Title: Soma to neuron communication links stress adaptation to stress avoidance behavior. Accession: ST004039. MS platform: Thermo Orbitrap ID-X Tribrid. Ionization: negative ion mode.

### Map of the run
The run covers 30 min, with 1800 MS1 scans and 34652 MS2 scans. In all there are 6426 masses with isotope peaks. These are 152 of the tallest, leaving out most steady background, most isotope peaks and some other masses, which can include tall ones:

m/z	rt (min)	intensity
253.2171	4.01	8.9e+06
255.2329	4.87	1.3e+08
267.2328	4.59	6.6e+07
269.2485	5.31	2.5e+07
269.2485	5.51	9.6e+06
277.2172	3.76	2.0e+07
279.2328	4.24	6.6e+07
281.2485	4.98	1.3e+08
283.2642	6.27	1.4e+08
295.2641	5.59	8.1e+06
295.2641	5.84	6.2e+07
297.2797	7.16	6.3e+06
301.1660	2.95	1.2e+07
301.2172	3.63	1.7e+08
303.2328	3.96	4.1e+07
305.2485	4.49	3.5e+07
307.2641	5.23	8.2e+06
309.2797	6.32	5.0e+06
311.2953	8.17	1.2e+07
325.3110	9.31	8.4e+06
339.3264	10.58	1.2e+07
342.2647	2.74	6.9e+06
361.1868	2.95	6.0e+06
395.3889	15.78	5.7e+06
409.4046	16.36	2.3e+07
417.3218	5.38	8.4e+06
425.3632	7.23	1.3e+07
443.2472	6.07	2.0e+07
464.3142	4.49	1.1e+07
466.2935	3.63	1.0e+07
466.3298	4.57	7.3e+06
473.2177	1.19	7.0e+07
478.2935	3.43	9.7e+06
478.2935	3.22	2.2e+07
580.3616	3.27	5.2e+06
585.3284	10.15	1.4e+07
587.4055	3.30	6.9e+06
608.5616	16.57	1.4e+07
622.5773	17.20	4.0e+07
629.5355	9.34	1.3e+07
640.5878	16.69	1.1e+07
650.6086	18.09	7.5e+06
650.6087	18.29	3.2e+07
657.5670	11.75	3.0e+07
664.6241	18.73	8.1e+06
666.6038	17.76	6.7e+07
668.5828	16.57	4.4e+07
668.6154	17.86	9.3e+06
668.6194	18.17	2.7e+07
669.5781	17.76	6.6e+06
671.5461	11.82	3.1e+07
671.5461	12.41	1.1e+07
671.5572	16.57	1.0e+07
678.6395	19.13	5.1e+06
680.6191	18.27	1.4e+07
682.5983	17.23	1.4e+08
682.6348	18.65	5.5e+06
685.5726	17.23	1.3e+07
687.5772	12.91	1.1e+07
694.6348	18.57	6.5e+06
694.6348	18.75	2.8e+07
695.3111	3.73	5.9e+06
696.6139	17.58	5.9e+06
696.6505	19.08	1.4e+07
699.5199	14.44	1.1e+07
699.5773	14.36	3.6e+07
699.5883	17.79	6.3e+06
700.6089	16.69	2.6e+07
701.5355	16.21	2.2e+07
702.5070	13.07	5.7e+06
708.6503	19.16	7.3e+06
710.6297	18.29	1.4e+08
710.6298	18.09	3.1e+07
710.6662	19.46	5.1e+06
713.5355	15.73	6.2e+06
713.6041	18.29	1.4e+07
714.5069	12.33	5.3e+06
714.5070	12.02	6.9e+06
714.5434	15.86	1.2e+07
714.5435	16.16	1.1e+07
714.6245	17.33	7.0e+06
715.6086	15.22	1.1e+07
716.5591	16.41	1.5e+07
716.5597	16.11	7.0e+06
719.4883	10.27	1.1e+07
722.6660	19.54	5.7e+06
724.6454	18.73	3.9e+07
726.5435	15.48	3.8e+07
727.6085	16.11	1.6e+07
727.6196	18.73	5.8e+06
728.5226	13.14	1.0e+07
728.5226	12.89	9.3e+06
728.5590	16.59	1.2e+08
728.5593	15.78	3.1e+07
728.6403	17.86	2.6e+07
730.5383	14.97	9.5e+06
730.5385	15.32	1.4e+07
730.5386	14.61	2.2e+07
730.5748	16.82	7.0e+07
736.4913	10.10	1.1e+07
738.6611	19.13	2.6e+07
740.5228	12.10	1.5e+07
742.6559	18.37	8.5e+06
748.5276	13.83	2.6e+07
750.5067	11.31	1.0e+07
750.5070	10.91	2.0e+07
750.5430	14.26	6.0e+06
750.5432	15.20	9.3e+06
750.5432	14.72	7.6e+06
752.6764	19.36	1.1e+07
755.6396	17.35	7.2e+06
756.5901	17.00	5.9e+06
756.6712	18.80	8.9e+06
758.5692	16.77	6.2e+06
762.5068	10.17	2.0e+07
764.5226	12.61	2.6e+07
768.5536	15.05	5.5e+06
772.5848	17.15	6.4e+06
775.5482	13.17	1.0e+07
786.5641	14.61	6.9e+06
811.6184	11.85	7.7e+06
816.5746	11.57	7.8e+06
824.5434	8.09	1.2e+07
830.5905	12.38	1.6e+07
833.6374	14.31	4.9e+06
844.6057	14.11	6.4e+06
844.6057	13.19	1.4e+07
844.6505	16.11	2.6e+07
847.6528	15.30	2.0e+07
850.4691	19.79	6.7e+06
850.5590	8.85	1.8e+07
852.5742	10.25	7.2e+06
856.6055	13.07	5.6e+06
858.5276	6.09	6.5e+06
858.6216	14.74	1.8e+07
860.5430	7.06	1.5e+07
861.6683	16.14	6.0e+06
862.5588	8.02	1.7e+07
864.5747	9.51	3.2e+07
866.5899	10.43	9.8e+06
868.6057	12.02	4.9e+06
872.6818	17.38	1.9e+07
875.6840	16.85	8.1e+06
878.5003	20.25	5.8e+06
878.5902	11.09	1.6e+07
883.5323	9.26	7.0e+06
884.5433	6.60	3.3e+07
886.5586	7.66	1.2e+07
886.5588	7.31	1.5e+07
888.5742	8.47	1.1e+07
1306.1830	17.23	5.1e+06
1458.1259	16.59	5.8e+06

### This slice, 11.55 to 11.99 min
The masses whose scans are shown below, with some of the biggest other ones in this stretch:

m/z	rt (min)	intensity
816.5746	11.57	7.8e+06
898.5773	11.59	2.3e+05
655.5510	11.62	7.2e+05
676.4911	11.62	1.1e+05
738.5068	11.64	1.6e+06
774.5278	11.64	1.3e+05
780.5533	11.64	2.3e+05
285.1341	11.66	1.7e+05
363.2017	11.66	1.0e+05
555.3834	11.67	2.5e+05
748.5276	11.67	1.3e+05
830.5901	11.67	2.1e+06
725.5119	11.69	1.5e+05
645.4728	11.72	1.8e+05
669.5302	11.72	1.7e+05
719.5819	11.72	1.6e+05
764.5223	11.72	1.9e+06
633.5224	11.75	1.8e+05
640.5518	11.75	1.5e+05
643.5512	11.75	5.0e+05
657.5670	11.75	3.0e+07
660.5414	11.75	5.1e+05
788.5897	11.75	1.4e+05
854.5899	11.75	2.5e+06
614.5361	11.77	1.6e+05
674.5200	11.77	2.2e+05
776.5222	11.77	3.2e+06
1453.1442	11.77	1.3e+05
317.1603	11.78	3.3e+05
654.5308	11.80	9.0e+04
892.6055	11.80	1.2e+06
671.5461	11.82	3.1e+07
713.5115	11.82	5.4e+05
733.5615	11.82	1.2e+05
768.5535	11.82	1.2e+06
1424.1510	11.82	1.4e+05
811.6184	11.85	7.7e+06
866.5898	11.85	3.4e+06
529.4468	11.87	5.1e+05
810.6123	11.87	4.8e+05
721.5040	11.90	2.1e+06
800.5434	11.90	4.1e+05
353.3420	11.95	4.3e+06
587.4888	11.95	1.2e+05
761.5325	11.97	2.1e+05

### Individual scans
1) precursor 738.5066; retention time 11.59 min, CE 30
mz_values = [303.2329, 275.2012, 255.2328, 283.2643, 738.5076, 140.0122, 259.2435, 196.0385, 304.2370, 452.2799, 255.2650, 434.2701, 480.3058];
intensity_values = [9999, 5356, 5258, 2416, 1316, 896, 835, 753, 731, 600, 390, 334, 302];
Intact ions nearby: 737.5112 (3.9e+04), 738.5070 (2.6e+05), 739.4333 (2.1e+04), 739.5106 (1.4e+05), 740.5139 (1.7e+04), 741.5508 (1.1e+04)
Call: Lipid: PE 36:4 (C41H74NO8P, [M-H]-).
Peak formulas, by exact mass:
  m/z 738.5076 C41H73NO8P- precursor
  m/z 303.2329 C20H31O2-
  m/z 283.2643 C18H35O2-
  m/z 275.2012 C18H27O2-
  m/z 259.2435 C19H31-
  m/z 255.2328 C16H31O2-
  m/z 196.0385 C5H11NO5P-
  m/z 140.0122 C2H7NO4P-

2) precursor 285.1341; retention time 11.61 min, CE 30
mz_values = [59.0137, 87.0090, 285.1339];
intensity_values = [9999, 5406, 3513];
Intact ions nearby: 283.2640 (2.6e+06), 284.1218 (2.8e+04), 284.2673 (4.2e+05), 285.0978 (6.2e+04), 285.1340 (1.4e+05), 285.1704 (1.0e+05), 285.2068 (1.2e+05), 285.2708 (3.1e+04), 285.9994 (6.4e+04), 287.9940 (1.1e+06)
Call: Ion formula C14H21O6-; adduct and structure open. Estimated probability 0.98.
Peak formulas, by exact mass:
  m/z 285.1339 C14H21O6- precursor
  m/z 87.0090 C3H3O3- (C11H18O3 lost)
  m/z 59.0137 C2H3O2-

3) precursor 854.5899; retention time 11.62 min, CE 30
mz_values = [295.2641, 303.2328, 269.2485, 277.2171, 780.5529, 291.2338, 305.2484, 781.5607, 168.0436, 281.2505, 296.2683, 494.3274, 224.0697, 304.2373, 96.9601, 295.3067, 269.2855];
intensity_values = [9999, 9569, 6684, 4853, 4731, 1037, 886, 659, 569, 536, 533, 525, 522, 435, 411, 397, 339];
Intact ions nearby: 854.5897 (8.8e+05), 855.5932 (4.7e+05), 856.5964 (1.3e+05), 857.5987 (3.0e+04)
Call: PC 37:4, C45H82NO8P, [M+CH3COO]-; phosphatidylcholine by its class-specific fragments. Only the total of carbons and double bonds is known.
Peak formulas, by exact mass:
  m/z 780.5529 C44H79NO8P- (C3H6O2 lost)
  m/z 305.2484 C20H33O2-
  m/z 303.2328 C20H31O2-
  m/z 295.2641 C19H35O2-
  m/z 291.2338 C19H31O2-
  m/z 277.2171 C18H29O2-
  m/z 269.2485 C17H33O2-
  m/z 224.0697 C7H15NO5P-
  m/z 168.0436 C4H11NO4P-

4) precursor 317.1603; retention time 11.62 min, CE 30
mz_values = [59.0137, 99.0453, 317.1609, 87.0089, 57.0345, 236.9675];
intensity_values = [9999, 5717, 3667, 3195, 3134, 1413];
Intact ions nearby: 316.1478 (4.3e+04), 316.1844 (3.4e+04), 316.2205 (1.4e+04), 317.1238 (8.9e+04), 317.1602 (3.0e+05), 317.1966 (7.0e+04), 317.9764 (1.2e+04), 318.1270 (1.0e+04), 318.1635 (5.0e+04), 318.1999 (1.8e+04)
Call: Ion formula C15H25O7-; adduct and structure open. Estimated probability 0.94.
Peak formulas, by exact mass:
  m/z 317.1609 C15H25O7- precursor
  m/z 99.0453 C5H7O2-
  m/z 87.0089 C3H3O3-
  m/z 59.0137 C2H3O2-
  m/z 57.0345 C3H5O-

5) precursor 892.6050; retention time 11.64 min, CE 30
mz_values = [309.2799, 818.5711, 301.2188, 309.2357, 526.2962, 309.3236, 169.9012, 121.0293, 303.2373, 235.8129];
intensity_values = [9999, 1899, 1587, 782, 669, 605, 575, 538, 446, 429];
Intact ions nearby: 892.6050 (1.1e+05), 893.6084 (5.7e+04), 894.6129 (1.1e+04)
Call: PC 20:1_20:5, C48H84NO8P, [M+CH3COO]-; phosphatidylcholine by its class-specific fragments.
Peak formulas, by exact mass:
  m/z 818.5711 C47H81NO8P- (C3H6O2 lost)
  m/z 309.2799 C20H37O2-
  m/z 121.0293 C7H5O2-

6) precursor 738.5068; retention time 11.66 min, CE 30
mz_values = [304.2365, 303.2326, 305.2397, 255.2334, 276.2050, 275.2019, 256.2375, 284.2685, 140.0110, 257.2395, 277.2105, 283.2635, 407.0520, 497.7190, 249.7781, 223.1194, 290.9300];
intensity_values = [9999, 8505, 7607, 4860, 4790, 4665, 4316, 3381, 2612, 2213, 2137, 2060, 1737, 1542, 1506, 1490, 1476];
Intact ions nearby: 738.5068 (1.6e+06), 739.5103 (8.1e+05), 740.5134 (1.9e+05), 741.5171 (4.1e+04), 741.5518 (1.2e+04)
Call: phosphatidylethanolamine; PE 36:4; C41H74NO8P; [M-H]-.
Peak formulas, by exact mass:
  m/z 303.2326 C20H31O2-
  m/z 283.2635 C18H35O2-
  m/z 275.2019 C18H27O2-
  m/z 255.2334 C16H31O2-
  m/z 140.0110 C2H7NO4P-

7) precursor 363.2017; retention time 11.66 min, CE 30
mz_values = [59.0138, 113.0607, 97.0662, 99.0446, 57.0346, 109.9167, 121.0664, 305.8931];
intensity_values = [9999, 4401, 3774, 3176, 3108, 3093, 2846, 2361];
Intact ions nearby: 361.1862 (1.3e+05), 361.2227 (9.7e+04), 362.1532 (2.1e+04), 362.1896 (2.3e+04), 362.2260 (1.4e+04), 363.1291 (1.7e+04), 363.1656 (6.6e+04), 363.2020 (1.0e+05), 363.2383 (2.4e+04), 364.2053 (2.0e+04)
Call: Ion formula C17H31O8-; adduct and structure open. Estimated probability 0.94.
Peak formulas, by exact mass:
  m/z 121.0664 C8H9O-
  m/z 113.0607 C6H9O2-
  m/z 99.0446 C5H7O2-
  m/z 97.0662 C6H9O-
  m/z 59.0138 C2H3O2-
  m/z 57.0346 C3H5O-

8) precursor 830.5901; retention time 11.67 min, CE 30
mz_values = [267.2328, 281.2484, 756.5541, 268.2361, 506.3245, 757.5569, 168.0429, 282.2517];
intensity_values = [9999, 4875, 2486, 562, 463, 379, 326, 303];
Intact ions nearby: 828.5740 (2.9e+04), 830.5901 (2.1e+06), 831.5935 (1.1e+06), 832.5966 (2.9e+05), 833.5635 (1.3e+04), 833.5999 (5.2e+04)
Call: Fragments are those of a phosphatidylcholine. Mass fits PC 17:1_18:1, C43H82NO8P, as [M+CH3COO]-. Double-bond positions are not determined.
Peak formulas, by exact mass:
  m/z 756.5541 C42H79NO8P- (C3H6O2 lost)
  m/z 506.3245 C25H49NO7P-
  m/z 281.2484 C18H33O2-
  m/z 267.2328 C17H31O2-

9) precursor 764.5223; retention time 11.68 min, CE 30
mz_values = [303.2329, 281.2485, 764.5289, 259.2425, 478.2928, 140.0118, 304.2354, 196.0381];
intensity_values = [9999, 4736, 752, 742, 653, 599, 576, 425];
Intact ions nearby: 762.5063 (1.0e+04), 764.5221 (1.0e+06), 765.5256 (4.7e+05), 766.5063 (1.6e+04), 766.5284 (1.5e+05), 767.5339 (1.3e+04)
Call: [M-H]- of PE 18:1_20:4, C43H76NO8P (rule-based lipid annotation). Double-bond positions are not determined.
Peak formulas, by exact mass:
  m/z 764.5289 C43H75NO8P- precursor
  m/z 478.2928 C23H45NO7P-
  m/z 303.2329 C20H31O2-
  m/z 281.2485 C18H33O2-
  m/z 259.2425 C19H31-
  m/z 196.0381 C5H11NO5P-
  m/z 140.0118 C2H7NO4P-

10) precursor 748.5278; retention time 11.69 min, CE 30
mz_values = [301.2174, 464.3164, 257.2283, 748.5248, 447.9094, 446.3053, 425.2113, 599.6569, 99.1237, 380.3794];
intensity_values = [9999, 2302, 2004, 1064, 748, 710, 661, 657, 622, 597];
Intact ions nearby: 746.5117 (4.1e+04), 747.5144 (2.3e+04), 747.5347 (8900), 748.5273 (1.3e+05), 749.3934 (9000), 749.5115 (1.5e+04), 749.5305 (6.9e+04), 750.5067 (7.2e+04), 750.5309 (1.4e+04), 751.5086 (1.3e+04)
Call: Ion C43H75NO7P-, likely [M-H]- of C43H76NO7P; structure open. Estimated probability 0.97. Class: Glycerophospholipids.
Peak formulas, by exact mass:
  m/z 748.5248 C43H75NO7P- precursor
  m/z 301.2174 C20H29O2-
  m/z 257.2283 C19H29-

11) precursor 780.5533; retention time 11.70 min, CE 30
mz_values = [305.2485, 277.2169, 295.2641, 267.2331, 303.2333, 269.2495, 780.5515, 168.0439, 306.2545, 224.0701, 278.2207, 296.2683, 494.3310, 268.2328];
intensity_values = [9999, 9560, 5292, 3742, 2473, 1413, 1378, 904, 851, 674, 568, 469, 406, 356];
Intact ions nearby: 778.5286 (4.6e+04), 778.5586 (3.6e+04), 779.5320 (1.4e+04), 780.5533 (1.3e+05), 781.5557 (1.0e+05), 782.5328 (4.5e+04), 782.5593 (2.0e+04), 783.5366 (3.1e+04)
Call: Ion C44H79NO8P-, likely [M-H]- of C44H80NO8P; structure open. Estimated probability 0.98. Class: Glycerophospholipids.
Peak formulas, by exact mass:
  m/z 780.5515 C44H79NO8P- precursor
  m/z 305.2485 C20H33O2-
  m/z 303.2333 C20H31O2-
  m/z 295.2641 C19H35O2-
  m/z 277.2169 C18H29O2-
  m/z 267.2331 C17H31O2-
  m/z 224.0701 C7H15NO5P-
  m/z 168.0439 C4H11NO4P-

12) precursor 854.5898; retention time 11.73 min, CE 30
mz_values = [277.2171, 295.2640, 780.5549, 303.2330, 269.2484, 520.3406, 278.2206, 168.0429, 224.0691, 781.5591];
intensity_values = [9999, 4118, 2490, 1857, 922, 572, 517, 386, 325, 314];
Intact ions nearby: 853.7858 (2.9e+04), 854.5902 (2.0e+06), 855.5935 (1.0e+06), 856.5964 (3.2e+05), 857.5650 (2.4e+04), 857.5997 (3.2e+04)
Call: The fragments point to phosphatidylcholine: PC 18:3_19:1, C45H82NO8P, [M+CH3COO]-.
Peak formulas, by exact mass:
  m/z 780.5549 C44H79NO8P- (C3H6O2 lost)
  m/z 520.3406 C26H51NO7P-
  m/z 303.2330 C20H31O2-
  m/z 295.2640 C19H35O2-
  m/z 277.2171 C18H29O2-
  m/z 269.2484 C17H33O2-

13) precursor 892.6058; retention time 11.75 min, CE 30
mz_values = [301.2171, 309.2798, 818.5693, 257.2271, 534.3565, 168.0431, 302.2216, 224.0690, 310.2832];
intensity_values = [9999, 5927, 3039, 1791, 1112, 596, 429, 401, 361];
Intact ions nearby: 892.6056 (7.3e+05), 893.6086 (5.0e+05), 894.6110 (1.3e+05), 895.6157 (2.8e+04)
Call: [M+CH3COO]- of PC 20:1_20:5, C48H84NO8P (rule-based lipid annotation).
Peak formulas, by exact mass:
  m/z 818.5693 C47H81NO8P- (C3H6O2 lost)
  m/z 534.3565 C27H53NO7P-
  m/z 309.2798 C20H37O2-
  m/z 301.2171 C20H29O2-
  m/z 257.2271 C19H29-
  m/z 224.0690 C7H15NO5P-
  m/z 168.0431 C4H11NO4P-

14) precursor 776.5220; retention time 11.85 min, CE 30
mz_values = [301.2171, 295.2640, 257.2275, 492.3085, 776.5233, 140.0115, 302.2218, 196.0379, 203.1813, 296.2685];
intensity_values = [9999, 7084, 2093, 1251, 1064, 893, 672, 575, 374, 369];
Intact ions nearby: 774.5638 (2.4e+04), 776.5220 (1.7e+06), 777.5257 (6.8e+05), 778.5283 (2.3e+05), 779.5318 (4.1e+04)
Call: Fragments are those of a phosphatidylethanolamine. Mass fits PE 19:1_20:5, C44H76NO8P, as [M-H]-. Chain lengths come from the fragments; sn-positions and double-bond positions are open.
Peak formulas, by exact mass:
  m/z 776.5233 C44H75NO8P- precursor
  m/z 492.3085 C24H47NO7P-
  m/z 301.2171 C20H29O2-
  m/z 295.2640 C19H35O2-
  m/z 257.2275 C19H29-
  m/z 196.0379 C5H11NO5P-
  m/z 140.0115 C2H7NO4P-

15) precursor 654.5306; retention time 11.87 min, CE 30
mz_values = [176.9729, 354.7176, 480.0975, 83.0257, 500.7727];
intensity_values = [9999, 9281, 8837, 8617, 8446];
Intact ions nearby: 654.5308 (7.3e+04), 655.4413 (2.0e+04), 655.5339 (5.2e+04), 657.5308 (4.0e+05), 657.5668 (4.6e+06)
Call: Reads as inorganic or metal-containing ion. Estimated probability 0.65.

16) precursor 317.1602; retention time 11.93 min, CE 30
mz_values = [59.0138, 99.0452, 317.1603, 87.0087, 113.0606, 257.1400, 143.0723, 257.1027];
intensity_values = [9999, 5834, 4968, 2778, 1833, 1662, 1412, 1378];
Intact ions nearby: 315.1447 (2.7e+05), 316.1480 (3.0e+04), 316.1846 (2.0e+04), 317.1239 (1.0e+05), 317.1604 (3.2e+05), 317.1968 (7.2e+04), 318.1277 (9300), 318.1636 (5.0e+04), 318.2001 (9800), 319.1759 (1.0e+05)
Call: Ion formula C15H25O7-; adduct and structure open. Estimated probability 0.92.
Peak formulas, by exact mass:
  m/z 317.1603 C15H25O7- precursor
  m/z 257.1400 C13H21O5- (C2H4O2 lost)
  m/z 257.1027 C12H17O6- (C3H8O lost)
  m/z 143.0723 C7H11O3- (C8H14O4 lost)
  m/z 113.0606 C6H9O2-
  m/z 99.0452 C5H7O2-
  m/z 87.0087 C3H3O3-
  m/z 59.0138 C2H3O2-

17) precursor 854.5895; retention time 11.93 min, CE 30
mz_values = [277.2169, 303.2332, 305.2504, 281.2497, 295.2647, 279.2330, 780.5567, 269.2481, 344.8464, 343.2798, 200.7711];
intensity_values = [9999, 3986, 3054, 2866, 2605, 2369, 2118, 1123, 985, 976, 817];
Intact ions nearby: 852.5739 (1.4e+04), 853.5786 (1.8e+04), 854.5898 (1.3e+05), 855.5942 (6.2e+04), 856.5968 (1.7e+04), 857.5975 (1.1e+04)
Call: [M+CH3COO]- of PC 37:4, C45H82NO8P (rule-based lipid annotation).
Peak formulas, by exact mass:
  m/z 780.5567 C44H79NO8P- (C3H6O2 lost)
  m/z 303.2332 C20H31O2-
  m/z 295.2647 C19H35O2-
  m/z 279.2330 C18H31O2-
  m/z 277.2169 C18H29O2-
  m/z 269.2481 C17H33O2-

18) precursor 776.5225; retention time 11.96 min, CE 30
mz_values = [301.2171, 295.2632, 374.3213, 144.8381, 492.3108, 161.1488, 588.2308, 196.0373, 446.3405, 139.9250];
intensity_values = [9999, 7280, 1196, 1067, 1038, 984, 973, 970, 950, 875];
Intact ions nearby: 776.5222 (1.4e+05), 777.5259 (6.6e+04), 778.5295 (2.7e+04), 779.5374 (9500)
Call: PE 19:1_20:5, C44H76NO8P, [M-H]-; phosphatidylethanolamine by its class-specific fragments.
Peak formulas, by exact mass:
  m/z 446.3405 C24H49NO4P-
  m/z 301.2171 C20H29O2-
  m/z 295.2632 C19H35O2-
  m/z 196.0373 C5H11NO5P-

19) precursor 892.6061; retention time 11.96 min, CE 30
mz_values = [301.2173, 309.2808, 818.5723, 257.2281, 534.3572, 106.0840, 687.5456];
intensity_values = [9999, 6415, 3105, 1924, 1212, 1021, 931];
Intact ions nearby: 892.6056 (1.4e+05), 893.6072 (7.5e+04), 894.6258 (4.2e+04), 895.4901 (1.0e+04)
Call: [M+CH3COO]- of PC 20:1_20:5, C48H84NO8P (rule-based lipid annotation).
Peak formulas, by exact mass:
  m/z 818.5723 C47H81NO8P- (C3H6O2 lost)
  m/z 534.3572 C27H53NO7P-
  m/z 301.2173 C20H29O2-
  m/z 257.2281 C19H29-

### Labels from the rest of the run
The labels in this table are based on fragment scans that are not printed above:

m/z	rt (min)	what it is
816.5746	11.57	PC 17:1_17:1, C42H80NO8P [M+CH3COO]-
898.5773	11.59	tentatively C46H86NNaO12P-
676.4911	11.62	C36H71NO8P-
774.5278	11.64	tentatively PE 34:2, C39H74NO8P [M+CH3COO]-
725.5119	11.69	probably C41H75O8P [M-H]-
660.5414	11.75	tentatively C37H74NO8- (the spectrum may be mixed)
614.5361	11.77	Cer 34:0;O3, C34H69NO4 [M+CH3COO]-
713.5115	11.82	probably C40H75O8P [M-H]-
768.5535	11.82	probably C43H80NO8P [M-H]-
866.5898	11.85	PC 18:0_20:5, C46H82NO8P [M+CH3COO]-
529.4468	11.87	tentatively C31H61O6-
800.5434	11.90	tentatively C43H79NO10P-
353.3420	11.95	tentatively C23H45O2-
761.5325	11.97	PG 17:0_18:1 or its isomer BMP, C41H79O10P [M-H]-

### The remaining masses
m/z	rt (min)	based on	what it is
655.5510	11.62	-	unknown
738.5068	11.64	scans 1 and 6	PE 36:4, C41H74NO8P [M-H]-
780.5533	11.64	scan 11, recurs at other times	probably C44H80NO8P [M-H]- (perhaps background, or a peak's tail)
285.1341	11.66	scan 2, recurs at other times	C14H21O6- (perhaps background, or a peak's tail)
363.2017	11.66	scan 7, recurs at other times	C17H31O8- (perhaps background, or a peak's tail)
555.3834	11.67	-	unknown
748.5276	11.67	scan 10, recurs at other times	probably C43H76NO7P [M-H]- (perhaps background, or a peak's tail)
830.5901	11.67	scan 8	PC 17:1_18:1, C43H82NO8P [M+CH3COO]-
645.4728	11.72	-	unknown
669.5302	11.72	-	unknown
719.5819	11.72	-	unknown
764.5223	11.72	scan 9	PE 18:1_20:4, C43H76NO8P [M-H]-
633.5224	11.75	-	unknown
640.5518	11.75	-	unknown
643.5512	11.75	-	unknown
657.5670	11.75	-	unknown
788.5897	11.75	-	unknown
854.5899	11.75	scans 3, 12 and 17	PC 37:4, C45H82NO8P [M+CH3COO]-
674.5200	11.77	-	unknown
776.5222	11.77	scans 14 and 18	PE 19:1_20:5, C44H76NO8P [M-H]-
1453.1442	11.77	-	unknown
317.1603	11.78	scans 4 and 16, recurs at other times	C15H25O7- (perhaps background, or a peak's tail)
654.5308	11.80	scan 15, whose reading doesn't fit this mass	unknown
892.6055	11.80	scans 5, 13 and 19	PC 20:1_20:5, C48H84NO8P [M+CH3COO]-
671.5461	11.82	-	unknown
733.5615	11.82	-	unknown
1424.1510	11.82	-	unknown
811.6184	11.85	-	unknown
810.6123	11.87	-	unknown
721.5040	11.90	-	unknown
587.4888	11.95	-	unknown